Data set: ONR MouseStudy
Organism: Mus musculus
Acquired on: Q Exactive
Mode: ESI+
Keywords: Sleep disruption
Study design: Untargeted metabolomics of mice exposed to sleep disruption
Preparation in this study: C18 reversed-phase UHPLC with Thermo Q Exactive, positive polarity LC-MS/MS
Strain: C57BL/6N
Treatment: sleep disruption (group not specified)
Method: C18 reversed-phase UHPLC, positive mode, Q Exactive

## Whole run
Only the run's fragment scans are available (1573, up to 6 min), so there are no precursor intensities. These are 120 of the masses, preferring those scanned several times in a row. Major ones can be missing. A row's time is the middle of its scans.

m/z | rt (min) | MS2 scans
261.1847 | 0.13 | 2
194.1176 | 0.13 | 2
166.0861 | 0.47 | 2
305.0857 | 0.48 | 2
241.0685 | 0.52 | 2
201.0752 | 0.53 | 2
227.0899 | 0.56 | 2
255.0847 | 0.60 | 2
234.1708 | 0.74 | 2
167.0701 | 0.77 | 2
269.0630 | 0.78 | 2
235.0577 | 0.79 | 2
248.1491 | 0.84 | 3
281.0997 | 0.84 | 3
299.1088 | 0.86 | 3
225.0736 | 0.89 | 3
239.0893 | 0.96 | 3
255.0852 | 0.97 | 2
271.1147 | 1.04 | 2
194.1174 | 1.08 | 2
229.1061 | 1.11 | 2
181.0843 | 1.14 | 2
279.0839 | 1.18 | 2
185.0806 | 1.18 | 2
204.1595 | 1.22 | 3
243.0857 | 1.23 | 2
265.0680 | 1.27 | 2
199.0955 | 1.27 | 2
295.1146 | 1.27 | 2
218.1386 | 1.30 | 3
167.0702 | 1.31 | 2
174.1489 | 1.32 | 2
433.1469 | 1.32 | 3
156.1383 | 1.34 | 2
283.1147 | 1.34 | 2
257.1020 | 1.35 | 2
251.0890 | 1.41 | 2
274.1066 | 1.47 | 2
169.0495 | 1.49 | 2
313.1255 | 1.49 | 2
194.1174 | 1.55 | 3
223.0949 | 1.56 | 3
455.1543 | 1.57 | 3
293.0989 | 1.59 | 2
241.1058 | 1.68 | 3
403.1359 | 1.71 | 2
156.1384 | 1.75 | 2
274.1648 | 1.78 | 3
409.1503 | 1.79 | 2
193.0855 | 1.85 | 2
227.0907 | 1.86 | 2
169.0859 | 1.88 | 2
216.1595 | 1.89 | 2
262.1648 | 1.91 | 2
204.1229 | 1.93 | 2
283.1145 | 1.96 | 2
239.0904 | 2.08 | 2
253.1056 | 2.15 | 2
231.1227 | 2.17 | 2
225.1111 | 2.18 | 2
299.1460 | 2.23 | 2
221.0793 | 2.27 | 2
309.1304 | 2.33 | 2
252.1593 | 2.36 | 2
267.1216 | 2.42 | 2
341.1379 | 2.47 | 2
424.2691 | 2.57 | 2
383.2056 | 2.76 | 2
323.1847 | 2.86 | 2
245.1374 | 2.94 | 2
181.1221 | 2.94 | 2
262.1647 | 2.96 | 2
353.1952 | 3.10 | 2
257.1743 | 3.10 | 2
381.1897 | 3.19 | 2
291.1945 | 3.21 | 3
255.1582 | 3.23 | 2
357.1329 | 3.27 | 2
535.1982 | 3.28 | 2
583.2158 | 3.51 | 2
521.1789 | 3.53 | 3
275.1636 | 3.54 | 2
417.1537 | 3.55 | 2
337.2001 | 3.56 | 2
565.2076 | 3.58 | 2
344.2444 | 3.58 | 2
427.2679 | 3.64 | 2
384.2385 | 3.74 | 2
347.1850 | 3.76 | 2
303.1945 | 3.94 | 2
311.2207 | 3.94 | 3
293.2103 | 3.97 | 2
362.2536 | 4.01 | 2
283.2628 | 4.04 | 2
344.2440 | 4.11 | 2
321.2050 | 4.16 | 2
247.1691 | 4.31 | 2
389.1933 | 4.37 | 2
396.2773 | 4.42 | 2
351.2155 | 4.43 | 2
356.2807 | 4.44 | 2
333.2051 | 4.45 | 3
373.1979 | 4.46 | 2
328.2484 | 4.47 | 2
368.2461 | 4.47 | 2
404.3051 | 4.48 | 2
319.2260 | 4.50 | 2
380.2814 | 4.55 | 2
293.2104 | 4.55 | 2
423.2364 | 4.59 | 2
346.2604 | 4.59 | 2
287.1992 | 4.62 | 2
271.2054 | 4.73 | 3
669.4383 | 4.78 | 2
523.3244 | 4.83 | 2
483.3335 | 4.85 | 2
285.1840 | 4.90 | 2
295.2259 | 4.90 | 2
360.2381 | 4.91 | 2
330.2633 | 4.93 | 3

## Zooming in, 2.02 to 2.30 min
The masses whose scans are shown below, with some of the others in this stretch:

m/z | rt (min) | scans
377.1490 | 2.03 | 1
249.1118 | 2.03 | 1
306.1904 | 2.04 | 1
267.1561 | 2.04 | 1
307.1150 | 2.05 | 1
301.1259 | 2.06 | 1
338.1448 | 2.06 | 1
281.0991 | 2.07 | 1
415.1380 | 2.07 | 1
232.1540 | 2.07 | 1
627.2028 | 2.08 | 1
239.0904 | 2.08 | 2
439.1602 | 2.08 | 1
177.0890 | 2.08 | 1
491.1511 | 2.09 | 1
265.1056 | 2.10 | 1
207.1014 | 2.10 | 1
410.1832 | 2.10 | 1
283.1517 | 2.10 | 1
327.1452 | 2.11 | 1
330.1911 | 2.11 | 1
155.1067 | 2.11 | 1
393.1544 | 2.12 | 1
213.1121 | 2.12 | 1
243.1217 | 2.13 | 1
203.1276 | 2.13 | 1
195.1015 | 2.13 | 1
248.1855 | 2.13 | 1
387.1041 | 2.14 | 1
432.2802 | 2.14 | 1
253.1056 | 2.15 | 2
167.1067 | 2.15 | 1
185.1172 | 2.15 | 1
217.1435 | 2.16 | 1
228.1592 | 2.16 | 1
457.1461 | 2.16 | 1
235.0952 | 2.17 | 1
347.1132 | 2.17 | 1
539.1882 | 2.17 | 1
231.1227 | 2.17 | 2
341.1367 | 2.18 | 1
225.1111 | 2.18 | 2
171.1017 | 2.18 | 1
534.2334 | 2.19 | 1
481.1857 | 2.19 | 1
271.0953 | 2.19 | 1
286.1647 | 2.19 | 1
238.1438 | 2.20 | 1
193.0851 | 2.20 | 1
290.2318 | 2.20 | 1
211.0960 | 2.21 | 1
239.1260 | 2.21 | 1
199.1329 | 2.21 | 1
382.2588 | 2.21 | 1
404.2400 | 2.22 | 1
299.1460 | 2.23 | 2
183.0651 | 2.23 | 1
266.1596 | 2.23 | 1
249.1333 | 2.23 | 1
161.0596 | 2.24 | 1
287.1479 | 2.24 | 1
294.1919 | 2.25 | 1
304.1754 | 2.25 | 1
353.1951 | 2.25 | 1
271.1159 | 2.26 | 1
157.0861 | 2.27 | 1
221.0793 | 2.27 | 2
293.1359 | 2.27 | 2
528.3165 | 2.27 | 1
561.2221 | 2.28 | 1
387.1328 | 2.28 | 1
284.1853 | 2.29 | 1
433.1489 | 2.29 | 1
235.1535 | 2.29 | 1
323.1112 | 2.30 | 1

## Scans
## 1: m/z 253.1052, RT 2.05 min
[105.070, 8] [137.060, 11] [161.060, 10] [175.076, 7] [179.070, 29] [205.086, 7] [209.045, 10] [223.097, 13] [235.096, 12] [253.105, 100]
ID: Ion formula C11H18NaO5+; adduct and structure open. Another ion of the same compound would help confirm this. Confidence 0.90.
Peak formulas, by exact mass:
105.070 = C8H9+
137.060 = C8H9O2+
161.060 = C10H9O2+
175.076 = C11H11O2+
179.070 = C10H11O3+
235.096 = C11H16NaO4+
253.105 = C11H18NaO5+ (precursor)

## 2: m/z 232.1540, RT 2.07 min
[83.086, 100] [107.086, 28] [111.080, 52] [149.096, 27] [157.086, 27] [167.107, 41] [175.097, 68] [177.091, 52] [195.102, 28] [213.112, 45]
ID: Ion C11H22NO4+, likely [M+NH4]+ of C11H18O4; structure open. Confidence 0.81.
Peak formulas, by exact mass:
83.086 = C6H11+
107.086 = C8H11+
111.080 = C7H11O+
149.096 = C10H13O+
157.086 = C8H13O3+
167.107 = C10H15O2+
175.097 = C8H15O4+

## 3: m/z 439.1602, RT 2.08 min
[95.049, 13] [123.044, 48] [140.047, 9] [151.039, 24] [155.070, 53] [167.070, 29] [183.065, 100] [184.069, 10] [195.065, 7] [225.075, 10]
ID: Ion C21H27O10+, likely [M+H]+ of C21H26O10; structure open. Confidence 0.97.
Peak formulas, by exact mass:
95.049 = C6H7O+
123.044 = C7H7O2+
151.039 = C8H7O3+
155.070 = C8H11O3+
167.070 = C9H11O3+
183.065 = C9H11O4+
195.065 = C10H11O4+
225.075 = C11H13O5+
Possible structures for C21H26O10 [M+H]+ (probability):
COc1cc(C(O)C(CO)Oc2c(OC)cc(C(=O)CO)cc2OC)cc(OC)c1O (in silico) 0.19
other 0.81

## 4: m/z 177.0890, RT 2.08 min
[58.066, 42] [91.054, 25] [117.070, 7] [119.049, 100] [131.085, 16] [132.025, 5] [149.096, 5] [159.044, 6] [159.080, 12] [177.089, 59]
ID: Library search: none. No confident formula. By mass alone: 131.085 C10H11+, 58.066 C3H8N+.

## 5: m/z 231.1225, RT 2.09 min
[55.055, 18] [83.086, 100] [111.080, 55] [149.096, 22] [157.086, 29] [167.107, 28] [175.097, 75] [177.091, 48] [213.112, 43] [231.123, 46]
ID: Ion formula C11H19O5+; adduct and structure open. Confidence 0.99.
Peak formulas, by exact mass:
55.055 = C4H7+
83.086 = C6H11+
111.080 = C7H11O+
149.096 = C10H13O+
157.086 = C8H13O3+
167.107 = C10H15O2+
175.097 = C8H15O4+
177.091 = C11H13O2+
213.112 = C11H17O4+
231.123 = C11H19O5+ (precursor)

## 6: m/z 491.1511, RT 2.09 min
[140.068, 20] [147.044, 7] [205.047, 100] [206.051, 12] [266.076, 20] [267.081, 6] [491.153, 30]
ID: Ion C22H28NaO11+, likely [M+Na]+ of C22H28O11; structure open. Confidence 0.94.
Peak formulas, by exact mass:
147.044 = C9H7O2+
205.047 = C9H10NaO4+
491.153 = C22H28NaO11+ (precursor)
Possible structures for C22H28O11 [M+Na]+ (probability):
COc1cc(C(=O)C(CO)Oc2c(OC)cc(C(O)C(O)CO)cc2OC)cc(OC)c1O (in silico) 0.19
other 0.81

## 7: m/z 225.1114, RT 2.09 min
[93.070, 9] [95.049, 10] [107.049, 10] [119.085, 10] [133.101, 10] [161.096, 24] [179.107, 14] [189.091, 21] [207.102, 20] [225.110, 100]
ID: Ion formula C12H17O4+; adduct and structure open. Confidence 1.00.
Peak formulas, by exact mass:
93.070 = C7H9+
95.049 = C6H7O+
107.049 = C7H7O+
119.085 = C9H11+
161.096 = C11H13O+
179.107 = C11H15O2+
189.091 = C12H13O2+
207.102 = C12H15O3+
225.110 = C12H17O4+ (precursor)

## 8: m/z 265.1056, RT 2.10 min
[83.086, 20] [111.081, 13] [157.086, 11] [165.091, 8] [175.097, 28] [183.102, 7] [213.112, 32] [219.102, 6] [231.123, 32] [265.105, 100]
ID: Tentative composition C12H18NaO5+. Another ion of the same compound would help confirm this. Confidence 0.81.
Peak formulas, by exact mass:
83.086 = C6H11+
111.081 = C7H11O+
157.086 = C8H13O3+
165.091 = C10H13O2+
175.097 = C8H15O4+
183.102 = C10H15O3+
213.112 = C11H17O4+
265.105 = C12H18NaO5+ (precursor)

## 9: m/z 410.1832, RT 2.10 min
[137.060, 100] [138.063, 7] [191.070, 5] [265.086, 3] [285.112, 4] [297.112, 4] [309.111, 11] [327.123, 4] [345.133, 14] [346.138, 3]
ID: Ion C20H28NO8+, likely [M+NH4]+ of C20H24O8; structure open. Confidence 0.94.
Peak formulas, by exact mass:
137.060 = C8H9O2+
191.070 = C11H11O3+
285.112 = C17H17O4+
309.111 = C19H17O4+
327.123 = C19H19O5+
345.133 = C19H21O6+
Possible structures for C20H24O8 [M+NH4]+ (probability):
Massoniresinol, COc1cc(CC2(O)COC(c3ccc(O)c(OC)c3)C2(O)CO)ccc1O 0.09
COc1cc(C2Oc3c(OC)cc(C(O)C(O)CO)cc3C2CO)ccc1O 0.06
other 0.85

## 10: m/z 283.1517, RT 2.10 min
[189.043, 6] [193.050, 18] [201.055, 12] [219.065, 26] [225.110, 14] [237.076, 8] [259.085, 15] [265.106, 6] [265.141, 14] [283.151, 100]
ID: Tentative composition C13H24NaO5+. This scan alone may not settle the call.

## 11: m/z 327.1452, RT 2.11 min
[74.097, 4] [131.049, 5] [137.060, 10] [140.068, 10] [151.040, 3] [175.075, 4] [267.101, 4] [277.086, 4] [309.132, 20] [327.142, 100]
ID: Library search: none. Ranked ion formulas (unconfirmed): C17H19N4O3+, score 0.71. Top candidate: [M+H]+ of C17H18N4O3. Assuming C17H19N4O3+: fragments: 309.132 C17H17N4O2+, 175.075 C11H11O2+, 151.040 C8H7O3+, 137.060 C8H9O2+, 131.049 C9H7O+, 74.097 C4H12N+.

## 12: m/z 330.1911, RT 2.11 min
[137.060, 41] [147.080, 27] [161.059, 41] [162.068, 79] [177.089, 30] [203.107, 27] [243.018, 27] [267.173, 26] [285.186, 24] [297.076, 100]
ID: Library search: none. No confident formula.

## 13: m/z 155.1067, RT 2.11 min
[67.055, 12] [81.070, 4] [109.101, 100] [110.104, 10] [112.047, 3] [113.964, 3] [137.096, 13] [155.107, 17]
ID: Ion C9H15O2+, likely [M+H]+ of C9H14O2; structure open. Confidence 0.96.
Peak formulas, by exact mass:
67.055 = C5H7+
109.101 = C8H13+
137.096 = C9H13O+
155.107 = C9H15O2+ (precursor)
Possible structures for C9H14O2 [M+H]+ (probability):
2-nonen-4-olide, CCCCCC1C=CC(=O)O1 0.43
2-butan-2-yl-2,3-dihydropyran-6-one, CCC(C)C1CC=CC(=O)O1 0.05
2-butyl-3-methyl-2H-furan-5-one, CCCCC1OC(=O)C=C1C 0.03
other 0.49

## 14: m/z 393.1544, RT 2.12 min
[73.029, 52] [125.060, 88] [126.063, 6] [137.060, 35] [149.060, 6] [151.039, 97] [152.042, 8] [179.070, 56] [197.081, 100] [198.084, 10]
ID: Ion formula C20H25O8+; adduct and structure open. Confidence 1.00. Class: Organooxygen compounds.
Peak formulas, by exact mass:
73.029 = C3H5O2+
125.060 = C7H9O2+
137.060 = C8H9O2+
149.060 = C9H9O2+
151.039 = C8H7O3+
179.070 = C10H11O3+
197.081 = C10H13O4+

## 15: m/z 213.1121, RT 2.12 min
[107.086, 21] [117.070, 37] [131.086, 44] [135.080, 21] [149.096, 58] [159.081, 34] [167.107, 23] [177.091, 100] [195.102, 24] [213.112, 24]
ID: Ion formula C11H17O4+; adduct and structure open. Confidence 1.00.
Peak formulas, by exact mass:
107.086 = C8H11+
117.070 = C9H9+
131.086 = C10H11+
135.080 = C9H11O+
149.096 = C10H13O+
159.081 = C11H11O+
167.107 = C10H15O2+
177.091 = C11H13O2+
195.102 = C11H15O3+
213.112 = C11H17O4+ (precursor)

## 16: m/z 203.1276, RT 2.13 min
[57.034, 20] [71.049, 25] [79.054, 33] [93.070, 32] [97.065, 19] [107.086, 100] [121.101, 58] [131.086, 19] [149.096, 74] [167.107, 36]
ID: Ion C10H19O4+, likely [M+H]+ of C10H18O4; structure open. Confidence 0.96.
Peak formulas, by exact mass:
57.034 = C3H5O+
71.049 = C4H7O+
79.054 = C6H7+
93.070 = C7H9+
97.065 = C6H9O+
107.086 = C8H11+
131.086 = C10H11+
149.096 = C10H13O+
167.107 = C10H15O2+

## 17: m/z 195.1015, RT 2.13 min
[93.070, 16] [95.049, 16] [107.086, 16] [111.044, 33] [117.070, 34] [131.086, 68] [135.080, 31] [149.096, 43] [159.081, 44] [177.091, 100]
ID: Ion formula C11H15O3+; adduct and structure open. Confidence 1.00.
Peak formulas, by exact mass:
93.070 = C7H9+
95.049 = C6H7O+
107.086 = C8H11+
111.044 = C6H7O2+
117.070 = C9H9+
131.086 = C10H11+
135.080 = C9H11O+
149.096 = C10H13O+
159.081 = C11H11O+
177.091 = C11H13O2+

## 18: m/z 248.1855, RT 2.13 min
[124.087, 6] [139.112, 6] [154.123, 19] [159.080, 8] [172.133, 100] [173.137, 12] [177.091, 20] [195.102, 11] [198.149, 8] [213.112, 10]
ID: Tentative composition C12H26NO4+. Another ion of the same compound would help confirm this. Confidence 0.55.
Peak formulas, by exact mass:
139.112 = C9H15O+
154.123 = C9H16NO+
172.133 = C9H18NO2+
198.149 = C11H20NO2+

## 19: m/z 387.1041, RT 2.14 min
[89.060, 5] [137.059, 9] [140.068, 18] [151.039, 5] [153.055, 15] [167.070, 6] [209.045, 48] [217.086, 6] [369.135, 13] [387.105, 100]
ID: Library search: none. No confident formula. By mass alone: 89.060 C4H9O2+.

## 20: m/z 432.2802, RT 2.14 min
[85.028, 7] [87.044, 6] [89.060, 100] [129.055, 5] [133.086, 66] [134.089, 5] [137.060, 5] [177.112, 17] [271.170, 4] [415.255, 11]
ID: [M+NH4]+ of C18H38O10, probably Nonaethylene glycol, OCCOCCOCCOCCOCCOCCOCCOCCOCCO. Confidence 0.85. Class: Organooxygen compounds.
Peak formulas, by exact mass:
85.028 = C4H5O2+
87.044 = C4H7O2+
89.060 = C4H9O2+
129.055 = C6H9O3+
137.060 = C8H9O2+
177.112 = C8H17O4+
415.255 = C18H39O10+
Possible structures for C18H38O10 [M+NH4]+ (probability):
Nonaethylene glycol, OCCOCCOCCOCCOCCOCCOCCOCCOCCO 0.85
other 0.15

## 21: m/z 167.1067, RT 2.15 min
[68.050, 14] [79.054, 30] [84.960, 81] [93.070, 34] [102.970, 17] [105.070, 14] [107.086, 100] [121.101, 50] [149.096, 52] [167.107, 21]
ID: Elutes with scan 16, and the two masses fit one molecule, C10H18O4, as [M+H]+ there and [M+H-2H2O]+ here. The ion is then C10H15O2+.
Peak formulas, by exact mass:
79.054 = C6H7+
93.070 = C7H9+
105.070 = C8H9+
107.086 = C8H11+
149.096 = C10H13O+
167.107 = C10H15O2+ (precursor)

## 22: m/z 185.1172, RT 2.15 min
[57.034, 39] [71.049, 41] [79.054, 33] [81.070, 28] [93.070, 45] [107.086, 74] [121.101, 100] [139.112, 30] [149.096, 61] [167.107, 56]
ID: Elutes with scan 16, and together they fit one molecule, C10H18O4, as [M+H]+ there and [M+H-H2O]+ here. The ion is then C10H17O3+.
Peak formulas, by exact mass:
57.034 = C3H5O+
71.049 = C4H7O+
79.054 = C6H7+
81.070 = C6H9+
93.070 = C7H9+
107.086 = C8H11+
139.112 = C9H15O+
149.096 = C10H13O+
167.107 = C10H15O2+

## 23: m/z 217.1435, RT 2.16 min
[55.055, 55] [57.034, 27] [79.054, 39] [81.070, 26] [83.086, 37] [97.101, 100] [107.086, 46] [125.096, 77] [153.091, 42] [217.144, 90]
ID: Ion formula C11H21O4+; adduct and structure open. Confidence 1.00.
Peak formulas, by exact mass:
55.055 = C4H7+
57.034 = C3H5O+
79.054 = C6H7+
81.070 = C6H9+
83.086 = C6H11+
97.101 = C7H13+
107.086 = C8H11+
125.096 = C8H13O+
153.091 = C9H13O2+
217.144 = C11H21O4+ (precursor)

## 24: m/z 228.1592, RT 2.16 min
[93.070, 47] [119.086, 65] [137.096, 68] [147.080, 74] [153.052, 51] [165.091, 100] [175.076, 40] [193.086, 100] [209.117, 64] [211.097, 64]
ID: Ion C12H22NO3+, likely [M+NH4]+ of C12H18O3; structure open. Confidence 0.77.
Peak formulas, by exact mass:
93.070 = C7H9+
119.086 = C9H11+
137.096 = C9H13O+
147.080 = C10H11O+
165.091 = C10H13O2+

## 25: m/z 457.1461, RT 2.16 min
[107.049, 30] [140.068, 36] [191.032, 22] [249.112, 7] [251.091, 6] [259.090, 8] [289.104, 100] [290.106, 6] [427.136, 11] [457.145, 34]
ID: Tentative composition C22H26NaO9+. Confidence 0.81.
Peak formulas, by exact mass:
107.049 = C7H7O+
191.032 = C8H8NaO4+
289.104 = C14H18NaO5+
427.136 = C21H24NaO8+
457.145 = C22H26NaO9+ (precursor)

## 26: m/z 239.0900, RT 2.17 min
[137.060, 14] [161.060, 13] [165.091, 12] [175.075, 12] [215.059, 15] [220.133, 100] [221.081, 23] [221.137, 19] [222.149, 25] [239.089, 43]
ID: Ion formula C12H15O5+; adduct and structure open. This scan alone may not settle the call.

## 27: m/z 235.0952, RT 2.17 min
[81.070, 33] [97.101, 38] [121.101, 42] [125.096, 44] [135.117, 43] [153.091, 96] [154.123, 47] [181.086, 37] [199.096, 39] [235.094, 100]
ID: Tentative composition C13H15O4+. Confidence 0.81.
Peak formulas, by exact mass:
81.070 = C6H9+
135.117 = C10H15+
153.091 = C9H13O2+
181.086 = C10H13O3+
235.094 = C13H15O4+ (precursor)

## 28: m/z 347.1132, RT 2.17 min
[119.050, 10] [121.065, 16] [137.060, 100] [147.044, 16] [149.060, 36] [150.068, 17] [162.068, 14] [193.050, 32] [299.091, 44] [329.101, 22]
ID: Ion formula C18H19O7+; adduct and structure open. Confidence 1.00.
Peak formulas, by exact mass:
119.050 = C8H7O+
121.065 = C8H9O+
137.060 = C8H9O2+
147.044 = C9H7O2+
149.060 = C9H9O2+
193.050 = C10H9O4+
299.091 = C17H15O5+
329.101 = C18H17O6+
Possible structures (probability):
guaiacylglycerol-beta-vanillic acid ether, COc1cc(C(O)C(CO)Oc2ccc(C(=O)O)cc2OC)ccc1O as [M+H-H2O]+ 0.27
COc1cc(C2Oc3cc(C=O)cc(OC)c3OC2CO)ccc1O as [M+H]+ 0.05
COc1cc(C2Oc3c(OC)cc(C(=O)O)cc3C2CO)ccc1O as [M+H]+ 0.05
other 0.63

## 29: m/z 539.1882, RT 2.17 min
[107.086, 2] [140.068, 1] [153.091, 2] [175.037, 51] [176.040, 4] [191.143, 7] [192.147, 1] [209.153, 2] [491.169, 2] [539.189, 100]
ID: Tentative composition C27H32NaO10+. Confidence 0.67.
Peak formulas, by exact mass:
107.086 = C8H11+
175.037 = C8H8NaO3+
191.143 = C13H19O+
539.189 = C27H32NaO10+ (precursor)
Possible structures for C27H32O10 [M+Na]+ (probability):
COc1cc(C(O)C(CO)Oc2ccc(C(O)C(CO)c3ccc(O)c(OC)c3)cc2OC)ccc1O 0.29
other 0.71

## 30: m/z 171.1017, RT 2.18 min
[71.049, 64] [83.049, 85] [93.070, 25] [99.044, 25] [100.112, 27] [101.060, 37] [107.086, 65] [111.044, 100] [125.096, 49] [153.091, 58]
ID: Ion formula C9H15O3+; adduct and structure open. Confidence 1.00.
Peak formulas, by exact mass:
71.049 = C4H7O+
83.049 = C5H7O+
93.070 = C7H9+
99.044 = C5H7O2+
101.060 = C5H9O2+
107.086 = C8H11+
111.044 = C6H7O2+
125.096 = C8H13O+
153.091 = C9H13O2+

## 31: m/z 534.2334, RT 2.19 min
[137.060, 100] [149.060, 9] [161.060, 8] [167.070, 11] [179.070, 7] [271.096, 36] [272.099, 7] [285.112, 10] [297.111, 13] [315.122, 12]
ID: Ion C27H36NO10+, likely [M+NH4]+ of C27H32O10; structure open. Confidence 0.98. Class: Dibenzylbutane lignans.
Peak formulas, by exact mass:
137.060 = C8H9O2+
149.060 = C9H9O2+
161.060 = C10H9O2+
167.070 = C9H11O3+
179.070 = C10H11O3+
271.096 = C16H15O4+
285.112 = C17H17O4+
297.111 = C18H17O4+
315.122 = C18H19O5+
Possible structures for C27H32O10 [M+NH4]+ (probability):
COc1cc(C(O)C(CO)Oc2ccc(C(O)C(CO)c3ccc(O)c(OC)c3)cc2OC)ccc1O 0.44
COc1cc(C(O)C(CO)Oc2ccc(C(O)C(CO)Oc3ccccc3OC)cc2OC)ccc1O 0.06
other 0.50

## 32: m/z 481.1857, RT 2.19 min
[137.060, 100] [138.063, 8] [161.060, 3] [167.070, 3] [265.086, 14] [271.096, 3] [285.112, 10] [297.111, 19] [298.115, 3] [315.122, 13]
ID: Tentative composition C27H29O8+. Confidence 0.86.
Peak formulas, by exact mass:
137.060 = C8H9O2+
265.086 = C17H13O3+
285.112 = C17H17O4+
297.111 = C18H17O4+
315.122 = C18H19O5+

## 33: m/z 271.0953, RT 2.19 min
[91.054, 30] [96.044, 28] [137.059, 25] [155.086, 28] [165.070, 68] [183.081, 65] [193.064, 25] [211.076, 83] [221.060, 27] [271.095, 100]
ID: Ion C16H15O4+, likely [M+H]+ of C16H14O4; structure open. Confidence 0.88.
Peak formulas, by exact mass:
91.054 = C7H7+
137.059 = C8H9O2+
155.086 = C12H11+
165.070 = C13H9+
183.081 = C13H11O+
193.064 = C14H9O+
211.076 = C14H11O2+
221.060 = C15H9O2+
271.095 = C16H15O4+ (precursor)
Possible structures for C16H14O4 [M+H]+ (probability):
COc1cc(C=Cc2ccc(O)c(C=O)c2)ccc1O 0.12
COc1cc(C=Cc2ccc(O)cc2)cc(C=O)c1O (in silico) 0.05
other 0.83

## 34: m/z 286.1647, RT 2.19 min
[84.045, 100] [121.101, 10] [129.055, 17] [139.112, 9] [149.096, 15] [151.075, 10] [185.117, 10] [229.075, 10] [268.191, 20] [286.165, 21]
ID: Tentative composition C14H24NO5+. Confidence 0.63.
Peak formulas, by exact mass:
84.045 = C4H6NO+
129.055 = C6H9O3+
139.112 = C9H15O+
149.096 = C10H13O+
151.075 = C9H11O2+
185.117 = C10H17O3+
286.165 = C14H24NO5+ (precursor)

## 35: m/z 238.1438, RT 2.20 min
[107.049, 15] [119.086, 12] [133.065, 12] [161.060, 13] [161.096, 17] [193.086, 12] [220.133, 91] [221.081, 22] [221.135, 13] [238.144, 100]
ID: Ion C13H20NO3+, likely [M+H]+ of C13H19NO3; structure open. Confidence 0.79.
Peak formulas, by exact mass:
107.049 = C7H7O+
119.086 = C9H11+
133.065 = C9H9O+
161.060 = C10H9O2+
161.096 = C11H13O+
193.086 = C11H13O3+
220.133 = C13H18NO2+
238.144 = C13H20NO3+ (precursor)

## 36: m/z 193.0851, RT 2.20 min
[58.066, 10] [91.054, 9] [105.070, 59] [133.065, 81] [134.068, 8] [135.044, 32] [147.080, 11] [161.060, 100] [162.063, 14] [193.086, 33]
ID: Ion formula C11H13O3+; adduct and structure open. Confidence 1.00.
Peak formulas, by exact mass:
91.054 = C7H7+
105.070 = C8H9+
133.065 = C9H9O+
135.044 = C8H7O2+
147.080 = C10H11O+
161.060 = C10H9O2+
193.086 = C11H13O3+ (precursor)

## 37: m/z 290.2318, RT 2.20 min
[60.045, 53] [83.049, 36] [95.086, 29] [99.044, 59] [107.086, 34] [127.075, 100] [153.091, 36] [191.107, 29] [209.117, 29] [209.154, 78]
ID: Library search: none. Ranked ion formulas (unconfirmed): C15H32NO4+, score 0.52. Assuming C15H32NO4+: assigned product ions: 209.154 C13H21O2+, 153.091 C9H13O2+, 127.075 C7H11O2+, 107.086 C8H11+, 99.044 C5H7O2+, 95.086 C7H11+, 83.049 C5H7O+.

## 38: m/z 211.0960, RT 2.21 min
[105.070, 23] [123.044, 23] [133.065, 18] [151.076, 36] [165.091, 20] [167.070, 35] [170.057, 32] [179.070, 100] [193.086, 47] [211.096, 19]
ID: Ion formula C11H15O4+; adduct and structure open. Confidence 1.00.
Peak formulas, by exact mass:
105.070 = C8H9+
123.044 = C7H7O2+
133.065 = C9H9O+
151.076 = C9H11O2+
165.091 = C10H13O2+
167.070 = C9H11O3+
179.070 = C10H11O3+
193.086 = C11H13O3+
211.096 = C11H15O4+ (precursor)

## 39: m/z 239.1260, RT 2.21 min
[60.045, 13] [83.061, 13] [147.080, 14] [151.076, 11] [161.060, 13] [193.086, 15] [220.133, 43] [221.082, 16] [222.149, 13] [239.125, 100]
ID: Tentative composition C11H20NaO4+. Another ion of the same compound would help confirm this.

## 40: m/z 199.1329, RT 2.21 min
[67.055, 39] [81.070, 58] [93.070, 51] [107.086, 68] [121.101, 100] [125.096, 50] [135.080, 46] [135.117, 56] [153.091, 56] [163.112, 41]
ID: Ion C11H19O3+, likely [M+H]+ of C11H18O3; structure open. Confidence 0.84.
Peak formulas, by exact mass:
67.055 = C5H7+
81.070 = C6H9+
93.070 = C7H9+
107.086 = C8H11+
125.096 = C8H13O+
135.080 = C9H11O+
135.117 = C10H15+
153.091 = C9H13O2+
163.112 = C11H15O+

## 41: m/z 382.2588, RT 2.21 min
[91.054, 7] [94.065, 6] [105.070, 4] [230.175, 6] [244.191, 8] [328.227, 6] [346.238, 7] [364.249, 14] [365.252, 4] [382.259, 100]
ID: Ion formula C21H36NO5+; adduct and structure open. Confidence 1.00.
Peak formulas, by exact mass:
91.054 = C7H7+
94.065 = C6H8N+
105.070 = C8H9+
230.175 = C12H24NO3+
244.191 = C13H26NO3+
328.227 = C21H30NO2+
346.238 = C21H32NO3+
364.249 = C21H34NO4+
382.259 = C21H36NO5+ (precursor)

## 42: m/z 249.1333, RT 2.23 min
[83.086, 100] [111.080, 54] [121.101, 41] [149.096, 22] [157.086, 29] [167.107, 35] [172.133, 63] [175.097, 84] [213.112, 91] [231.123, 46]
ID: A weak lead: MG 8:1;O2, C11H20O6, [M+H]+. Confidence 0.55.
Peak formulas, by exact mass:
83.086 = C6H11+
111.080 = C7H11O+
149.096 = C10H13O+
157.086 = C8H13O3+
167.107 = C10H15O2+
175.097 = C8H15O4+
213.112 = C11H17O4+
231.123 = C11H19O5+

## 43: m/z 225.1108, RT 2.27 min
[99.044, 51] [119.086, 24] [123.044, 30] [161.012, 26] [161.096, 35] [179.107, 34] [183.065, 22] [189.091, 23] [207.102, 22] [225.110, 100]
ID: Appears at about the same time as scan 16, and the two masses fit one molecule, C10H18O4, as [M+H]+ there and [M+Na]+ here. Going by this scan only: Ion formula C12H17O4+; adduct and structure open. Confidence 0.99.
Peak formulas, by exact mass:
99.044 = C5H7O2+
119.086 = C9H11+
123.044 = C7H7O2+
161.096 = C11H13O+
179.107 = C11H15O2+
183.065 = C9H11O4+
189.091 = C12H13O2+
207.102 = C12H15O3+
225.110 = C12H17O4+ (precursor)

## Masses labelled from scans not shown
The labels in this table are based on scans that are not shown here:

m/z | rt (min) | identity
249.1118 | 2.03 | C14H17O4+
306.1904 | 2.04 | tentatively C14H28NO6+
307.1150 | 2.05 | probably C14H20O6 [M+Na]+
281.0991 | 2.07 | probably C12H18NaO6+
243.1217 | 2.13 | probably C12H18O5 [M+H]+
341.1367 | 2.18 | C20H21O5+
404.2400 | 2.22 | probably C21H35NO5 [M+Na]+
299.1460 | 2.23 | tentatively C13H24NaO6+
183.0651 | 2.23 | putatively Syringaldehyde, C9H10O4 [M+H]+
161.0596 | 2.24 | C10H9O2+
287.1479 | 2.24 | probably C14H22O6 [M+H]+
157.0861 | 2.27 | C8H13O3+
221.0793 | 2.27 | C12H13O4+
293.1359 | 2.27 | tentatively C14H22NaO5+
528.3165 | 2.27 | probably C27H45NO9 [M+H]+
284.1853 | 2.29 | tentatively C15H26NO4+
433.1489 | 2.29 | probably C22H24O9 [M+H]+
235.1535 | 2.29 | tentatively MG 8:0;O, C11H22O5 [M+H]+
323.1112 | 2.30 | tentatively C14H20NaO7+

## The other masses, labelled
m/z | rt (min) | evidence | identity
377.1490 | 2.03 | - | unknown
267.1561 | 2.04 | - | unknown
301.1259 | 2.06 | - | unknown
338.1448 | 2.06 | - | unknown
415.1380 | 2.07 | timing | probably [M+Na]+ of the molecule that gives 410.1832 (C20H24O8)
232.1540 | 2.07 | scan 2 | probably C11H18O4 [M+NH4]+
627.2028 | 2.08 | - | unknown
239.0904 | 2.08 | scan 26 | probably C12H15O5+
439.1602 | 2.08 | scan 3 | probably C21H26O10 [M+H]+
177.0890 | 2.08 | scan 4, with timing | probably [M+Na]+ of the molecule that gives 155.1067 (C9H14O2)
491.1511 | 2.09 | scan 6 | probably C22H28O11 [M+Na]+
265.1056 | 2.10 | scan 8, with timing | probably [M+Na]+ of the molecule that gives 243.1217 (C12H18O5)
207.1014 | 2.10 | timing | probably [M+H-2H2O]+ of the molecule that gives 243.1217 (C12H18O5)
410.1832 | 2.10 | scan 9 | probably C20H24O8 [M+NH4]+
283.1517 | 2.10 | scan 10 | tentatively C13H24NaO5+
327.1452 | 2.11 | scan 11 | unknown
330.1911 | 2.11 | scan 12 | unknown
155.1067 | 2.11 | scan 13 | probably C9H14O2 [M+H]+
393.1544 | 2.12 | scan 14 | C20H25O8+
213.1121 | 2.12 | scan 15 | C11H17O4+
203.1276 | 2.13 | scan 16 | probably C10H18O4 [M+H]+
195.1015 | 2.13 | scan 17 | C11H15O3+
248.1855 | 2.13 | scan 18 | tentatively C12H26NO4+
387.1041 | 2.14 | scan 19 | unknown
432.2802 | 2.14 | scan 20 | likely Nonaethylene glycol, C18H38O10 [M+NH4]+, usually a lab contaminant
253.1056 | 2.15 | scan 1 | probably C11H18NaO5+
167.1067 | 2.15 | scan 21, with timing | probably [M+H-2H2O]+ of the molecule that gives 203.1276 (C10H18O4)
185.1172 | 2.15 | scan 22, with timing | probably [M+H-H2O]+ of the molecule that gives 203.1276 (C10H18O4)
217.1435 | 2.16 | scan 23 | C11H21O4+
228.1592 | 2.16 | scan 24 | probably C12H18O3 [M+NH4]+
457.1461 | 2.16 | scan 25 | tentatively C22H26NaO9+
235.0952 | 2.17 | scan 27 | tentatively C13H15O4+
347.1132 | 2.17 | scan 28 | C18H19O7+
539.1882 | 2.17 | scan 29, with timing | probably [M+Na]+ of the molecule that gives 534.2334 (C27H32O10)
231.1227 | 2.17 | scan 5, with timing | probably [M+H-H2O]+ of the molecule that gives 249.1333 (tentatively MG 8:1;O2)
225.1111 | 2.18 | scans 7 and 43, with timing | C12H17O4+, though it may just be [M+Na]+ of the molecule that gives 203.1276 (C10H18O4)
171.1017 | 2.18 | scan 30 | C9H15O3+
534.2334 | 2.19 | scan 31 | probably C27H32O10 [M+NH4]+
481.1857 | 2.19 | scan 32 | tentatively C27H29O8+
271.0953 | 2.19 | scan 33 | probably C16H14O4 [M+H]+
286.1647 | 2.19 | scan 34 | tentatively C14H24NO5+
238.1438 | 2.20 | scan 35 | probably C13H19NO3 [M+H]+
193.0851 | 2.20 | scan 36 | C11H13O3+
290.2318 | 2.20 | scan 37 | unknown
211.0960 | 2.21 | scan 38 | C11H15O4+
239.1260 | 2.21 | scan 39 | tentatively C11H20NaO4+
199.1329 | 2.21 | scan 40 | probably C11H18O3 [M+H]+
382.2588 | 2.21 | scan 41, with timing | probably [M+H]+ of the molecule that gives 404.2400 (C21H35NO5)
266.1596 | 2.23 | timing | probably [M+NH4]+ of the molecule that gives 249.1333 (tentatively MG 8:1;O2)
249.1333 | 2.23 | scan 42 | tentatively MG 8:1;O2, C11H20O6 [M+H]+
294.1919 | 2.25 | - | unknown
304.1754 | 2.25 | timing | probably [M+NH4]+ of the molecule that gives 287.1479 (C14H22O6)
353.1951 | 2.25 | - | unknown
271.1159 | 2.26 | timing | probably [M+Na]+ of the molecule that gives 249.1333 (tentatively MG 8:1;O2)
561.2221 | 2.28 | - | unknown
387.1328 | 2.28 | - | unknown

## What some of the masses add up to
- At 2.10 min, 2 masses probably come from one molecule, C20H24O8: 410.1832 [M+NH4]+ and 415.1380 [M+Na]+.
- At 2.11 min, 2 masses probably come from one molecule, C9H14O2: 155.1067 [M+H]+ and 177.0890 [M+Na]+.
- At 2.13 min, 3 masses probably come from one molecule, C12H18O5: 243.1217 [M+H]+, 265.1056 [M+Na]+ and 207.1014 [M+H-2H2O]+.
- At 2.13 min, 3 masses probably come from one molecule, C10H18O4: 203.1276 [M+H]+, 185.1172 [M+H-H2O]+ and 167.1067 [M+H-2H2O]+.
- At 2.19 min, 2 masses probably come from one molecule, C27H32O10: 534.2334 [M+NH4]+ and 539.1882 [M+Na]+.
- At 2.22 min, 2 masses probably come from one molecule, C21H35NO5: 404.2400 [M+Na]+ and 382.2588 [M+H]+.
- At 2.23 min, 4 masses probably come from one molecule, tentatively MG 8:1;O2 (C11H20O6): 249.1333 [M+H]+, 271.1159 [M+Na]+, 266.1596 [M+NH4]+ and 231.1227 [M+H-H2O]+.
- At 2.24 min, 2 masses probably come from one molecule, C14H22O6: 287.1479 [M+H]+ and 304.1754 [M+NH4]+.